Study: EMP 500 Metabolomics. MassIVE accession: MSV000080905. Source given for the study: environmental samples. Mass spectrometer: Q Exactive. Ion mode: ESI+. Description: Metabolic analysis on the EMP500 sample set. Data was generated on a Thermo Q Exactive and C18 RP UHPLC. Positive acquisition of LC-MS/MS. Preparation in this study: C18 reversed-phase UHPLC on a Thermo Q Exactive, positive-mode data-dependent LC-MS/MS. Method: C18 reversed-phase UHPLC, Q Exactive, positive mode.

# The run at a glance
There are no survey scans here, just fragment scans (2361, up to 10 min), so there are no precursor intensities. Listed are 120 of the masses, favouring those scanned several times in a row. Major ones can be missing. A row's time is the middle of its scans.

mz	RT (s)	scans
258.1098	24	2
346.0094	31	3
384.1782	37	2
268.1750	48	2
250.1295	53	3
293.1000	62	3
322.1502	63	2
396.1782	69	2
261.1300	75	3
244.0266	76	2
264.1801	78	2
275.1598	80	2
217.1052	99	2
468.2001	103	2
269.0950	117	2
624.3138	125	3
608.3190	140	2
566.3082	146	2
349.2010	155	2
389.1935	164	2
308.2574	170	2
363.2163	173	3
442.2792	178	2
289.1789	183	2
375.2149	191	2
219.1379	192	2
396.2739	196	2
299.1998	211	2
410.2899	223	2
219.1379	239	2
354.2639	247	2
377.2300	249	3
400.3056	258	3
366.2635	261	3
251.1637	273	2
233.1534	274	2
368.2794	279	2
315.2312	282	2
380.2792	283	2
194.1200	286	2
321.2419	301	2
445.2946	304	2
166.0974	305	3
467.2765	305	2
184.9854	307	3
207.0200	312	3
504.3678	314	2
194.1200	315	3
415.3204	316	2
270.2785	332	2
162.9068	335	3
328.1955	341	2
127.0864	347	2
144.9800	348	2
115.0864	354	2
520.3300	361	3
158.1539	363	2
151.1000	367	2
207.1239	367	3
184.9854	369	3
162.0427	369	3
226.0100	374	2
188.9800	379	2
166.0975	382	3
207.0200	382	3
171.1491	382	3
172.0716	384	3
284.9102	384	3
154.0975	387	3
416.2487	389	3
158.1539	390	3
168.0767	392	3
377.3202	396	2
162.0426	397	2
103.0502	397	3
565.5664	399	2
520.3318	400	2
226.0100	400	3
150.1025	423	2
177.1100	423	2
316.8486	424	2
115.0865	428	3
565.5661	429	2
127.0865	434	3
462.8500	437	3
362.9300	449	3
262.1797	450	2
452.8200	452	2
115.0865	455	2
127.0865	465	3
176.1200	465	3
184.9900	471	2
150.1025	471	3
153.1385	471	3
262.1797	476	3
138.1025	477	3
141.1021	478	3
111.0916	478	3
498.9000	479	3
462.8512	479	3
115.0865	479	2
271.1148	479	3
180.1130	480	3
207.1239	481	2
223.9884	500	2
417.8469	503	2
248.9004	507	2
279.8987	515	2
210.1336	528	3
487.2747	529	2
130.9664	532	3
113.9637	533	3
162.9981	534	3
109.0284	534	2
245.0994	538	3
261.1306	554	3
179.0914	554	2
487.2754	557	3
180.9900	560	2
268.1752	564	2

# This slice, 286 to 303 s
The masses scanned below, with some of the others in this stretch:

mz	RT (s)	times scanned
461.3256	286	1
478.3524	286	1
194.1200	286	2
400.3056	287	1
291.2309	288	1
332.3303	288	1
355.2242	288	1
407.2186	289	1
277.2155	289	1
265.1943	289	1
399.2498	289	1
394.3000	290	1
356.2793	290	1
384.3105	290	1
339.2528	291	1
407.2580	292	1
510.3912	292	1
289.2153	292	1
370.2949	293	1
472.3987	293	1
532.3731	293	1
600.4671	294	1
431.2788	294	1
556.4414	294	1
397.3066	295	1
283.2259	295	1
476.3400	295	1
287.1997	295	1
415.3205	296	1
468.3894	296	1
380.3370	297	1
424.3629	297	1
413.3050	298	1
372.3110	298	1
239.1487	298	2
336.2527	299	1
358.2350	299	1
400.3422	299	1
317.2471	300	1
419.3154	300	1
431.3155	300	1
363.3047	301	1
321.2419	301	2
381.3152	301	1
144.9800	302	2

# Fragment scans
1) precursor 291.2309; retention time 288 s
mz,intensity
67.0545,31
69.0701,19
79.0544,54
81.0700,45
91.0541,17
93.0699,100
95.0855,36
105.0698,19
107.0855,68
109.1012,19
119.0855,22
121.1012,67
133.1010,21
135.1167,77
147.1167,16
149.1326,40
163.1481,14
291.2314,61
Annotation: The ion is C19H31O2+. Class: Fatty Acyls.
Peaks:
291.2314 = C19H31O2+ (precursor)
163.1481 = C12H19+
149.1326 = C11H17+
147.1167 = C11H15+
135.1167 = C10H15+
133.1010 = C10H13+
121.1012 = C9H13+
119.0855 = C9H11+
109.1012 = C8H13+
107.0855 = C8H11+
105.0698 = C8H9+
95.0855 = C7H11+
93.0699 = C7H9+
91.0541 = C7H7+
81.0700 = C6H9+
79.0544 = C6H7+
69.0701 = C5H9+
67.0545 = C5H7+

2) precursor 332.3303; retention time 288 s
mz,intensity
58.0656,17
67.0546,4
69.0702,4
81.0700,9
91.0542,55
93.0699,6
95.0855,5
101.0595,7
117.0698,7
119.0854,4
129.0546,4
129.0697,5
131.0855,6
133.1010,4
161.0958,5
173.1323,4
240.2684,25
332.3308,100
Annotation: Likely Benzyl-dimethyl-tetradecylammonium, CCCCCCCCCCCCCC[N+](C)(C)Cc1ccccc1 or a close isomer (C23H42N, [M]+). Class: Benzene and substituted derivatives.
Peaks:
332.3308 = C23H42N+ (precursor)
240.2684 = C16H34N+
173.1323 = C13H17+
133.1010 = C10H13+
131.0855 = C10H11+
119.0854 = C9H11+
117.0698 = C9H9+
95.0855 = C7H11+
93.0699 = C7H9+
91.0542 = C7H7+
81.0700 = C6H9+
69.0702 = C5H9+
67.0546 = C5H7+
58.0656 = C3H8N+

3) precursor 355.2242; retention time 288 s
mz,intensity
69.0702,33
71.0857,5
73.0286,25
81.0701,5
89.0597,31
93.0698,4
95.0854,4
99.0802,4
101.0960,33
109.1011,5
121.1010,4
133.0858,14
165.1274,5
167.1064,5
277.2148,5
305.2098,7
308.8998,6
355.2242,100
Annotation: Tentative composition C21H32NaO3+. This scan alone may not settle the call.
Peaks:
355.2242 = C21H32NaO3+ (precursor)
167.1064 = C10H15O2+
165.1274 = C11H17O+
121.1010 = C9H13+
109.1011 = C8H13+
101.0960 = C6H13O+
99.0802 = C6H11O+
95.0854 = C7H11+
93.0698 = C7H9+
81.0701 = C6H9+
73.0286 = C3H5O2+
71.0857 = C5H11+
69.0702 = C5H9+
Ranked candidates for C21H32O3 [M+Na]+:
17alpha-hydroxypregnenolone, CC(=O)C1(O)CCC2C3CC=C4CC(O)CCC4(C)C3CCC21C, p=18%
Alfaxalone, CC(=O)C1CCC2C3CCC4CC(O)CCC4(C)C3C(=O)CC12C, p=5%
21-Hydroxypregnenolone, CC12CCC(O)CC1=CCC1C2CCC2(C)C(C(=O)CO)CCC12, p=3%
not listed, p=74%

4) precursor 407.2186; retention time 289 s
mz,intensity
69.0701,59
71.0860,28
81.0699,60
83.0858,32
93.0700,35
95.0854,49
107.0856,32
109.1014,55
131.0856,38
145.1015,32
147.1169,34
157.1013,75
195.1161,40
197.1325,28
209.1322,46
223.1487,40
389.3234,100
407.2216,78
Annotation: Tentative composition C24H32NaO4+. Another ion of the same compound would help confirm this.
Peaks:
407.2216 = C24H32NaO4+ (precursor)
223.1487 = C17H19+
209.1322 = C16H17+
197.1325 = C15H17+
195.1161 = C15H15+
157.1013 = C12H13+
147.1169 = C11H15+
145.1015 = C11H13+
131.0856 = C10H11+
109.1014 = C8H13+
107.0856 = C8H11+
95.0854 = C7H11+
93.0700 = C7H9+
83.0858 = C6H11+
81.0699 = C6H9+
71.0860 = C5H11+
69.0701 = C5H9+

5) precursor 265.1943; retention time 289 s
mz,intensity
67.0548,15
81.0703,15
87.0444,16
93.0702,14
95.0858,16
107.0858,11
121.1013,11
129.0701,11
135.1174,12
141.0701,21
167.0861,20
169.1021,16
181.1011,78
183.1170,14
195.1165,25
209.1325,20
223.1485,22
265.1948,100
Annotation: The ion is C20H25+.
Peaks:
265.1948 = C20H25+ (precursor)
223.1485 = C17H19+
209.1325 = C16H17+
195.1165 = C15H15+
183.1170 = C14H15+
181.1011 = C14H13+
169.1021 = C13H13+
167.0861 = C13H11+
141.0701 = C11H9+
135.1174 = C10H15+
129.0701 = C10H9+
121.1013 = C9H13+
107.0858 = C8H11+
95.0858 = C7H11+
93.0702 = C7H9+
81.0703 = C6H9+
67.0548 = C5H7+

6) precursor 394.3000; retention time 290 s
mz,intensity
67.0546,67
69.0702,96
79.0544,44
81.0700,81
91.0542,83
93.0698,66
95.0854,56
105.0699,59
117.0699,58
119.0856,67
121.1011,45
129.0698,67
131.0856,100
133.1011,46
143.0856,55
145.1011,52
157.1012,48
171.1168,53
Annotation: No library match. No confident formula. Small ions: 171.1168 C13H15+, 157.1012 C12H13+, 145.1011 C11H13+, 143.0856 C11H11+, 133.1011 C10H13+, 131.0856 C10H11+, 129.0698 C10H9+, 121.1011 C9H13+, 119.0856 C9H11+, 117.0699 C9H9+, 105.0699 C8H9+, 95.0854 C7H11+, 93.0698 C7H9+, 91.0542 C7H7+, 81.0700 C6H9+, 79.0544 C6H7+, 69.0702 C5H9+, 67.0546 C5H7+. Possible markers: 91.0542 (benzyl or tropylium).

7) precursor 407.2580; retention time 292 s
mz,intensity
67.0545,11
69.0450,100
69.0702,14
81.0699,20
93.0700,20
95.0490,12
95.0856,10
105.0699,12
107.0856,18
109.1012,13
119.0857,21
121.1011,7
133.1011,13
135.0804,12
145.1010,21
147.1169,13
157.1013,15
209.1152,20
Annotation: Tentative composition C27H35O3+. This scan alone may not settle the call.
Peaks:
157.1013 = C12H13+
147.1169 = C11H15+
145.1010 = C11H13+
135.0804 = C9H11O+
133.1011 = C10H13+
121.1011 = C9H13+
119.0857 = C9H11+
109.1012 = C8H13+
107.0856 = C8H11+
105.0699 = C8H9+
95.0856 = C7H11+
95.0490 = C6H7O+
93.0700 = C7H9+
81.0699 = C6H9+
69.0702 = C5H9+
67.0545 = C5H7+

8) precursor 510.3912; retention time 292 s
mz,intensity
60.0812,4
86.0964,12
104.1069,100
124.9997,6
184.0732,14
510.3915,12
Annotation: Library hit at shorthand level: LPC O-18:0 | C26H56NO6P | [M+H]+. Belongs to ether lysophosphatidylcholine.
Peaks:
510.3915 = C26H57NO6P+ (precursor)
184.0732 = C5H15NO4P+
124.9997 = C2H6O4P+
104.1069 = C5H14NO+
86.0964 = C5H12N+
60.0812 = C3H10N+

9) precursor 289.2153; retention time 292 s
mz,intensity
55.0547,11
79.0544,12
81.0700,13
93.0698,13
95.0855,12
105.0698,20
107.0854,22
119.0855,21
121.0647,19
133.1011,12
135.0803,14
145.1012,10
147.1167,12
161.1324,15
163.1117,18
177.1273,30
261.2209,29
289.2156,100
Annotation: The ion is C19H29O2+.
Peaks:
289.2156 = C19H29O2+ (precursor)
261.2209 = C18H29O+
177.1273 = C12H17O+
163.1117 = C11H15O+
161.1324 = C12H17+
147.1167 = C11H15+
145.1012 = C11H13+
135.0803 = C9H11O+
133.1011 = C10H13+
121.0647 = C8H9O+
119.0855 = C9H11+
107.0854 = C8H11+
105.0698 = C8H9+
95.0855 = C7H11+
93.0698 = C7H9+
81.0700 = C6H9+
79.0544 = C6H7+
55.0547 = C4H7+

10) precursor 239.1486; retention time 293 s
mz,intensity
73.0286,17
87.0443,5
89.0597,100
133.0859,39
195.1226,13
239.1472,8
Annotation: [M+H]+ of C10H22O6, probably pentaethylene glycol, OCCOCCOCCOCCOCCO. Class: Organooxygen compounds.
Peaks:
239.1472 = C10H23O6+ (precursor)
195.1226 = C8H19O5+
133.0859 = C6H13O3+
89.0597 = C4H9O2+
87.0443 = C4H7O2+
73.0286 = C3H5O2+
Ranked candidates for C10H22O6 [M+H]+:
pentaethylene glycol, OCCOCCOCCOCCOCCO, p=87%
not listed, p=13%

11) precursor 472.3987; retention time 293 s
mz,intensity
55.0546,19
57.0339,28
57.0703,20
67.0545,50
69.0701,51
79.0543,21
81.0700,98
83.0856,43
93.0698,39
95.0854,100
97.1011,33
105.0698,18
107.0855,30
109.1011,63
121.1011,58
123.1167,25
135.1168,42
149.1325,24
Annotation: Tentative composition C27H54NO5+.
Peaks:
149.1325 = C11H17+
135.1168 = C10H15+
123.1167 = C9H15+
121.1011 = C9H13+
109.1011 = C8H13+
107.0855 = C8H11+
105.0698 = C8H9+
97.1011 = C7H13+
95.0854 = C7H11+
93.0698 = C7H9+
83.0856 = C6H11+
81.0700 = C6H9+
79.0543 = C6H7+
69.0701 = C5H9+
67.0545 = C5H7+
57.0703 = C4H9+
57.0339 = C3H5O+
55.0546 = C4H7+

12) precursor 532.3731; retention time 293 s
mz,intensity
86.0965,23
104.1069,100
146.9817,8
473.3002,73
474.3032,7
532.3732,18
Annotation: Appears at about the same time as scan 8, and the two masses fit one molecule, C26H56NO6P, as [M+H]+ there and [M+Na]+ here. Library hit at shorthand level: LPC O-18:0 | C26H56NO6P | [M+Na]+. Class: ether lysophosphatidylcholine.
Peaks:
532.3732 = C26H56NNaO6P+ (precursor)
473.3002 = C23H47NaO6P+
146.9817 = C2H5NaO4P+
104.1069 = C5H14NO+
86.0965 = C5H12N+

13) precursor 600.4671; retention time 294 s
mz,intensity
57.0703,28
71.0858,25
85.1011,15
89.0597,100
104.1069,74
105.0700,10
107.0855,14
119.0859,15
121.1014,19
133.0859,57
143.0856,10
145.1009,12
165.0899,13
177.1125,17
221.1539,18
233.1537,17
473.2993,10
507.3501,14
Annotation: The ion is C30H66NO10+. Class: Organooxygen compounds.
Peaks:
233.1537 = C15H21O2+
221.1539 = C14H21O2+
177.1125 = C8H17O4+
145.1009 = C11H13+
143.0856 = C11H11+
133.0859 = C6H13O3+
121.1014 = C9H13+
119.0859 = C9H11+
107.0855 = C8H11+
105.0700 = C8H9+
89.0597 = C4H9O2+
85.1011 = C6H13+
71.0858 = C5H11+
57.0703 = C4H9+

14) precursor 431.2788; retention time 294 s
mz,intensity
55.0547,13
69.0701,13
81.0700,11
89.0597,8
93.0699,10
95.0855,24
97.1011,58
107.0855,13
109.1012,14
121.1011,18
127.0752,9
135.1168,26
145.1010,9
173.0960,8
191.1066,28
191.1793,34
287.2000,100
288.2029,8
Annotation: Tentative composition C26H39O5+.
Peaks:
287.2000 = C19H27O2+
191.1793 = C14H23+
191.1066 = C12H15O2+
173.0960 = C12H13O+
145.1010 = C11H13+
135.1168 = C10H15+
127.0752 = C7H11O2+
121.1011 = C9H13+
109.1012 = C8H13+
107.0855 = C8H11+
97.1011 = C7H13+
95.0855 = C7H11+
93.0699 = C7H9+
81.0700 = C6H9+
69.0701 = C5H9+
55.0547 = C4H7+

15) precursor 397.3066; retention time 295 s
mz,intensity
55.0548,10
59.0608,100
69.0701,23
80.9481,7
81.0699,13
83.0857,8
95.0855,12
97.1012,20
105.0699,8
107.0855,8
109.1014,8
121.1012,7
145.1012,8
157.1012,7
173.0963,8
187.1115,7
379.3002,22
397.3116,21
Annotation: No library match. Candidate ion formulas, none certain: C22H41N2O4+ 0.69. If right, neutral C22H40N2O4, [M+H]+. Assuming C22H41N2O4+: peaks explained: 187.1115 C13H15O+, 173.0963 C12H13O+, 157.1012 C12H13+, 145.1012 C11H13+, 121.1012 C9H13+, 109.1014 C8H13+, 107.0855 C8H11+, 105.0699 C8H9+, 97.1012 C7H13+, 95.0855 C7H11+, 83.0857 C6H11+, 81.0699 C6H9+, 69.0701 C5H9+, 59.0608 C2H7N2+, 55.0548 C4H7+.

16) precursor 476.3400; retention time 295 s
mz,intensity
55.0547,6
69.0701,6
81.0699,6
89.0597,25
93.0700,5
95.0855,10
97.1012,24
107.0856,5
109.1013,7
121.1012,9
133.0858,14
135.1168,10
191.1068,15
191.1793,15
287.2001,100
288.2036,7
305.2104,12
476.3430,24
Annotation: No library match. No confident formula. Small ions: 135.1168 C10H15+, 121.1012 C9H13+, 109.1013 C8H13+, 107.0856 C8H11+, 97.1012 C7H13+, 95.0855 C7H11+, 89.0597 C4H9O2+, 81.0699 C6H9+, 69.0701 C5H9+, 55.0547 C4H7+. Possible markers: 89.0597 (polyethylene glycol unit).

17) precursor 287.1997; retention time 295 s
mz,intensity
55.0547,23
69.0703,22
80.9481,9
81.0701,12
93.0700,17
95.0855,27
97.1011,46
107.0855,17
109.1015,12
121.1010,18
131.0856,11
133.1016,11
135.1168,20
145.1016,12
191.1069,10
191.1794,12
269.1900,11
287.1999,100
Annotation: The ion is C19H27O2+.
Peaks:
287.1999 = C19H27O2+ (precursor)
269.1900 = C19H25O+
191.1794 = C14H23+
191.1069 = C12H15O2+
145.1016 = C11H13+
135.1168 = C10H15+
133.1016 = C10H13+
131.0856 = C10H11+
121.1010 = C9H13+
109.1015 = C8H13+
107.0855 = C8H11+
97.1011 = C7H13+
95.0855 = C7H11+
93.0700 = C7H9+
81.0701 = C6H9+
69.0703 = C5H9+
55.0547 = C4H7+

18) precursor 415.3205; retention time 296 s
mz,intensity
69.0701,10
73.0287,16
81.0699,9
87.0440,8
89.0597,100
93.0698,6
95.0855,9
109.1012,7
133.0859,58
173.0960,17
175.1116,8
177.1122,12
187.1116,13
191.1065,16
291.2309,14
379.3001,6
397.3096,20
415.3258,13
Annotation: The ion is C27H43O3+.
Peaks:
397.3096 = C27H41O2+
379.3001 = C27H39O+
291.2309 = C19H31O2+
191.1065 = C12H15O2+
187.1116 = C13H15O+
175.1116 = C12H15O+
173.0960 = C12H13O+
109.1012 = C8H13+
95.0855 = C7H11+
93.0698 = C7H9+
87.0440 = C4H7O2+
81.0699 = C6H9+
73.0287 = C3H5O2+
69.0701 = C5H9+

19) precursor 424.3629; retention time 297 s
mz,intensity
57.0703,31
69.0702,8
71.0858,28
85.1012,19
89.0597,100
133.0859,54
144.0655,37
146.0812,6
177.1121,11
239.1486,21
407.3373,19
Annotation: The ion is C22H50NO6+. Class: Organooxygen compounds.
Peaks:
407.3373 = C22H47O6+
239.1486 = C10H23O6+
85.1012 = C6H13+
71.0858 = C5H11+
69.0702 = C5H9+
57.0703 = C4H9+

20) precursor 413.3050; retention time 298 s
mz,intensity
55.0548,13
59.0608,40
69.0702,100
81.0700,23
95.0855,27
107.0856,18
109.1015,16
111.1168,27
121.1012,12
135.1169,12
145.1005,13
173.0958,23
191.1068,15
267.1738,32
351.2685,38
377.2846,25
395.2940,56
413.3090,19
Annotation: The ion is C27H41O3+. Class: Steroids and steroid derivatives.
Peaks:
413.3090 = C27H41O3+ (precursor)
395.2940 = C27H39O2+
377.2846 = C27H37O+
351.2685 = C25H35O+
267.1738 = C19H23O+
191.1068 = C12H15O2+
173.0958 = C12H13O+
145.1005 = C11H13+
135.1169 = C10H15+
121.1012 = C9H13+
111.1168 = C8H15+
109.1015 = C8H13+
107.0856 = C8H11+
95.0855 = C7H11+
81.0700 = C6H9+
69.0702 = C5H9+
55.0548 = C4H7+

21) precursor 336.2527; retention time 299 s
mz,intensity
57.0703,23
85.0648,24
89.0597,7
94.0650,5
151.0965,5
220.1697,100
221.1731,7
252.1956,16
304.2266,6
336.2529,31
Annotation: Tentative composition C20H34NO3+.
Peaks:
336.2529 = C20H34NO3+ (precursor)
304.2266 = C19H30NO2+
252.1956 = C15H26NO2+
220.1697 = C14H22NO+
94.0650 = C6H8N+
85.0648 = C5H9O+
57.0703 = C4H9+

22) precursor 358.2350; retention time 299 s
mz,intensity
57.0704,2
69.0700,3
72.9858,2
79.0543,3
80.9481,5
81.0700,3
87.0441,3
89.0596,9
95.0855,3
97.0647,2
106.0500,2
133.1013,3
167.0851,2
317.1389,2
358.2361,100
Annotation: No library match. No confident formula. Small ions: 133.1013 C10H13+, 106.0500 C3H8NO3+, 95.0855 C7H11+, 89.0596 C4H9O2+, 87.0441 C4H7O2+, 81.0700 C6H9+, 79.0543 C6H7+, 69.0700 C5H9+, 57.0704 C4H9+. Possible markers: 89.0596 (polyethylene glycol unit).

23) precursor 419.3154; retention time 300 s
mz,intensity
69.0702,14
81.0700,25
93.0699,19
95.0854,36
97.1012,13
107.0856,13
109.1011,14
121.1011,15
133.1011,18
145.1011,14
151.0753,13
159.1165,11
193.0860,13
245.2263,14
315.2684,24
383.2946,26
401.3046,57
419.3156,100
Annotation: The ion is C26H43O4+.
Peaks:
419.3156 = C26H43O4+ (precursor)
401.3046 = C26H41O3+
383.2946 = C26H39O2+
315.2684 = C22H35O+
245.2263 = C18H29+
193.0860 = C11H13O3+
159.1165 = C12H15+
151.0753 = C9H11O2+
145.1011 = C11H13+
133.1011 = C10H13+
121.1011 = C9H13+
109.1011 = C8H13+
107.0856 = C8H11+
97.1012 = C7H13+
95.0854 = C7H11+
93.0699 = C7H9+
81.0700 = C6H9+
69.0702 = C5H9+
Ranked candidates for C26H42O4 [M+H]+:
CC(C)CCCC(C)C1CCC2C3=C(CCC21C)C1(C)CC(O)C(O)CC1C(=O)O3, p=21%
CC(C)CCCC(C)C1CCC2C(=O)C(C3(C)CCC(=O)CC3C(=O)O)CCC21C, p=7%
CC(C)CCCC(C)C1CCC2C3C=C(C(=O)O)C(C)(CCC(=O)O)C3CCC12C, p=6%
not listed, p=66%

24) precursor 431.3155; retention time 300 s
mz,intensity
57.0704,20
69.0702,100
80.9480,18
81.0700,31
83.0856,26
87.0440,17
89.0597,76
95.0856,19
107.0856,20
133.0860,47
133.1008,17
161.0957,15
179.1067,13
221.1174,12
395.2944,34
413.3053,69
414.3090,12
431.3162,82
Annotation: The ion is C27H43O4+.
Peaks:
431.3162 = C27H43O4+ (precursor)
413.3053 = C27H41O3+
395.2944 = C27H39O2+
221.1174 = C13H17O3+
179.1067 = C11H15O2+
161.0957 = C11H13O+
133.1008 = C10H13+
107.0856 = C8H11+
95.0856 = C7H11+
87.0440 = C4H7O2+
83.0856 = C6H11+
81.0700 = C6H9+
69.0702 = C5H9+
57.0704 = C4H9+

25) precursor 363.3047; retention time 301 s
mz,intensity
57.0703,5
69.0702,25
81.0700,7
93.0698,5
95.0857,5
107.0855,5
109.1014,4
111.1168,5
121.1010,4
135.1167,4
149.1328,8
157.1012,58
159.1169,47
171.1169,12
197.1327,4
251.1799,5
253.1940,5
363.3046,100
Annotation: Tentative composition C27H39+.
Peaks:
363.3046 = C27H39+ (precursor)
253.1940 = C19H25+
251.1799 = C19H23+
197.1327 = C15H17+
171.1169 = C13H15+
159.1169 = C12H15+
157.1012 = C12H13+
149.1328 = C11H17+
135.1167 = C10H15+
121.1010 = C9H13+
111.1168 = C8H15+
109.1014 = C8H13+
107.0855 = C8H11+
95.0857 = C7H11+
93.0698 = C7H9+
81.0700 = C6H9+
69.0702 = C5H9+
57.0703 = C4H9+

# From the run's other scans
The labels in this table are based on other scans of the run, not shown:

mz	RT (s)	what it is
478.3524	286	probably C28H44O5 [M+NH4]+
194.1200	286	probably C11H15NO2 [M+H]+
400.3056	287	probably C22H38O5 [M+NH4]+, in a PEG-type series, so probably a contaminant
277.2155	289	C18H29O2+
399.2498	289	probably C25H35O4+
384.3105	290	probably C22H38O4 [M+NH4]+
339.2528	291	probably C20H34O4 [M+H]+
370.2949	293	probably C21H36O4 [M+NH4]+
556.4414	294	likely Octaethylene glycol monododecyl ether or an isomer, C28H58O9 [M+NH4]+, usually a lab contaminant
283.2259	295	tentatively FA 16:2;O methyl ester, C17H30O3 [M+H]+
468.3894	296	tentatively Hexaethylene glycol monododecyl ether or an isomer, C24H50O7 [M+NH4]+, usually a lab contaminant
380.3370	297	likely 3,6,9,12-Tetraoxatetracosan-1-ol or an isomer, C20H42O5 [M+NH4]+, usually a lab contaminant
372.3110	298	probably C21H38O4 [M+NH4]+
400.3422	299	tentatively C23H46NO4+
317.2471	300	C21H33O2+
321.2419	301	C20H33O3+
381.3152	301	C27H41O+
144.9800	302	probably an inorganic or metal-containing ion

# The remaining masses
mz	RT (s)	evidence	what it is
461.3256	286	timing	probably [M+H]+ of the molecule that gives 478.3524 (C28H44O5)
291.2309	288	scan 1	C19H31O2+
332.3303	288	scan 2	likely Benzyl-dimethyl-tetradecylammonium or an isomer, C23H42N [M]+, usually a lab contaminant
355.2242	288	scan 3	tentatively C21H32NaO3+
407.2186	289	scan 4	tentatively C24H32NaO4+
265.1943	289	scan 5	C20H25+
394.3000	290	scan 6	unknown
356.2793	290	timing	probably [M+NH4]+ of the molecule that gives 339.2528 (C20H34O4)
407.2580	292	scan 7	tentatively C27H35O3+
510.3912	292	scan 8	putatively LPC O-18:0, C26H56NO6P [M+H]+
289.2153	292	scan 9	C19H29O2+
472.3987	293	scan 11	tentatively C27H54NO5+
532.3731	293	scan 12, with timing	probably [M+Na]+ of the molecule that gives 510.3912 (putatively LPC O-18:0)
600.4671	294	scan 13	C30H66NO10+
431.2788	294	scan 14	tentatively C26H39O5+
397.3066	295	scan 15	unknown
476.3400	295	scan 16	unknown
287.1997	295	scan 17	C19H27O2+
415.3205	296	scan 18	C27H43O3+
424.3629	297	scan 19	C22H50NO6+
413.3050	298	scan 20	C27H41O3+
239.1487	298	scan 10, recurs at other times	likely pentaethylene glycol, C10H22O6 [M+H]+, usually a lab contaminant (perhaps background, or a peak's tail)
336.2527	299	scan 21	tentatively C20H34NO3+
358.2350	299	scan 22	unknown
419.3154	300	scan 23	C26H43O4+
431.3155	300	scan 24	C27H43O4+
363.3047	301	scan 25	tentatively C27H39+

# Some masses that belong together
- At 286 s, 2 masses probably come from one molecule, C28H44O5: 478.3524 [M+NH4]+ and 461.3256 [M+H]+.
- At 291 s, 2 masses probably come from one molecule, C20H34O4: 339.2528 [M+H]+ and 356.2793 [M+NH4]+.
- At 292 s, 2 masses probably come from one molecule, putatively LPC O-18:0 (C26H56NO6P): 510.3912 [M+H]+ and 532.3731 [M+Na]+.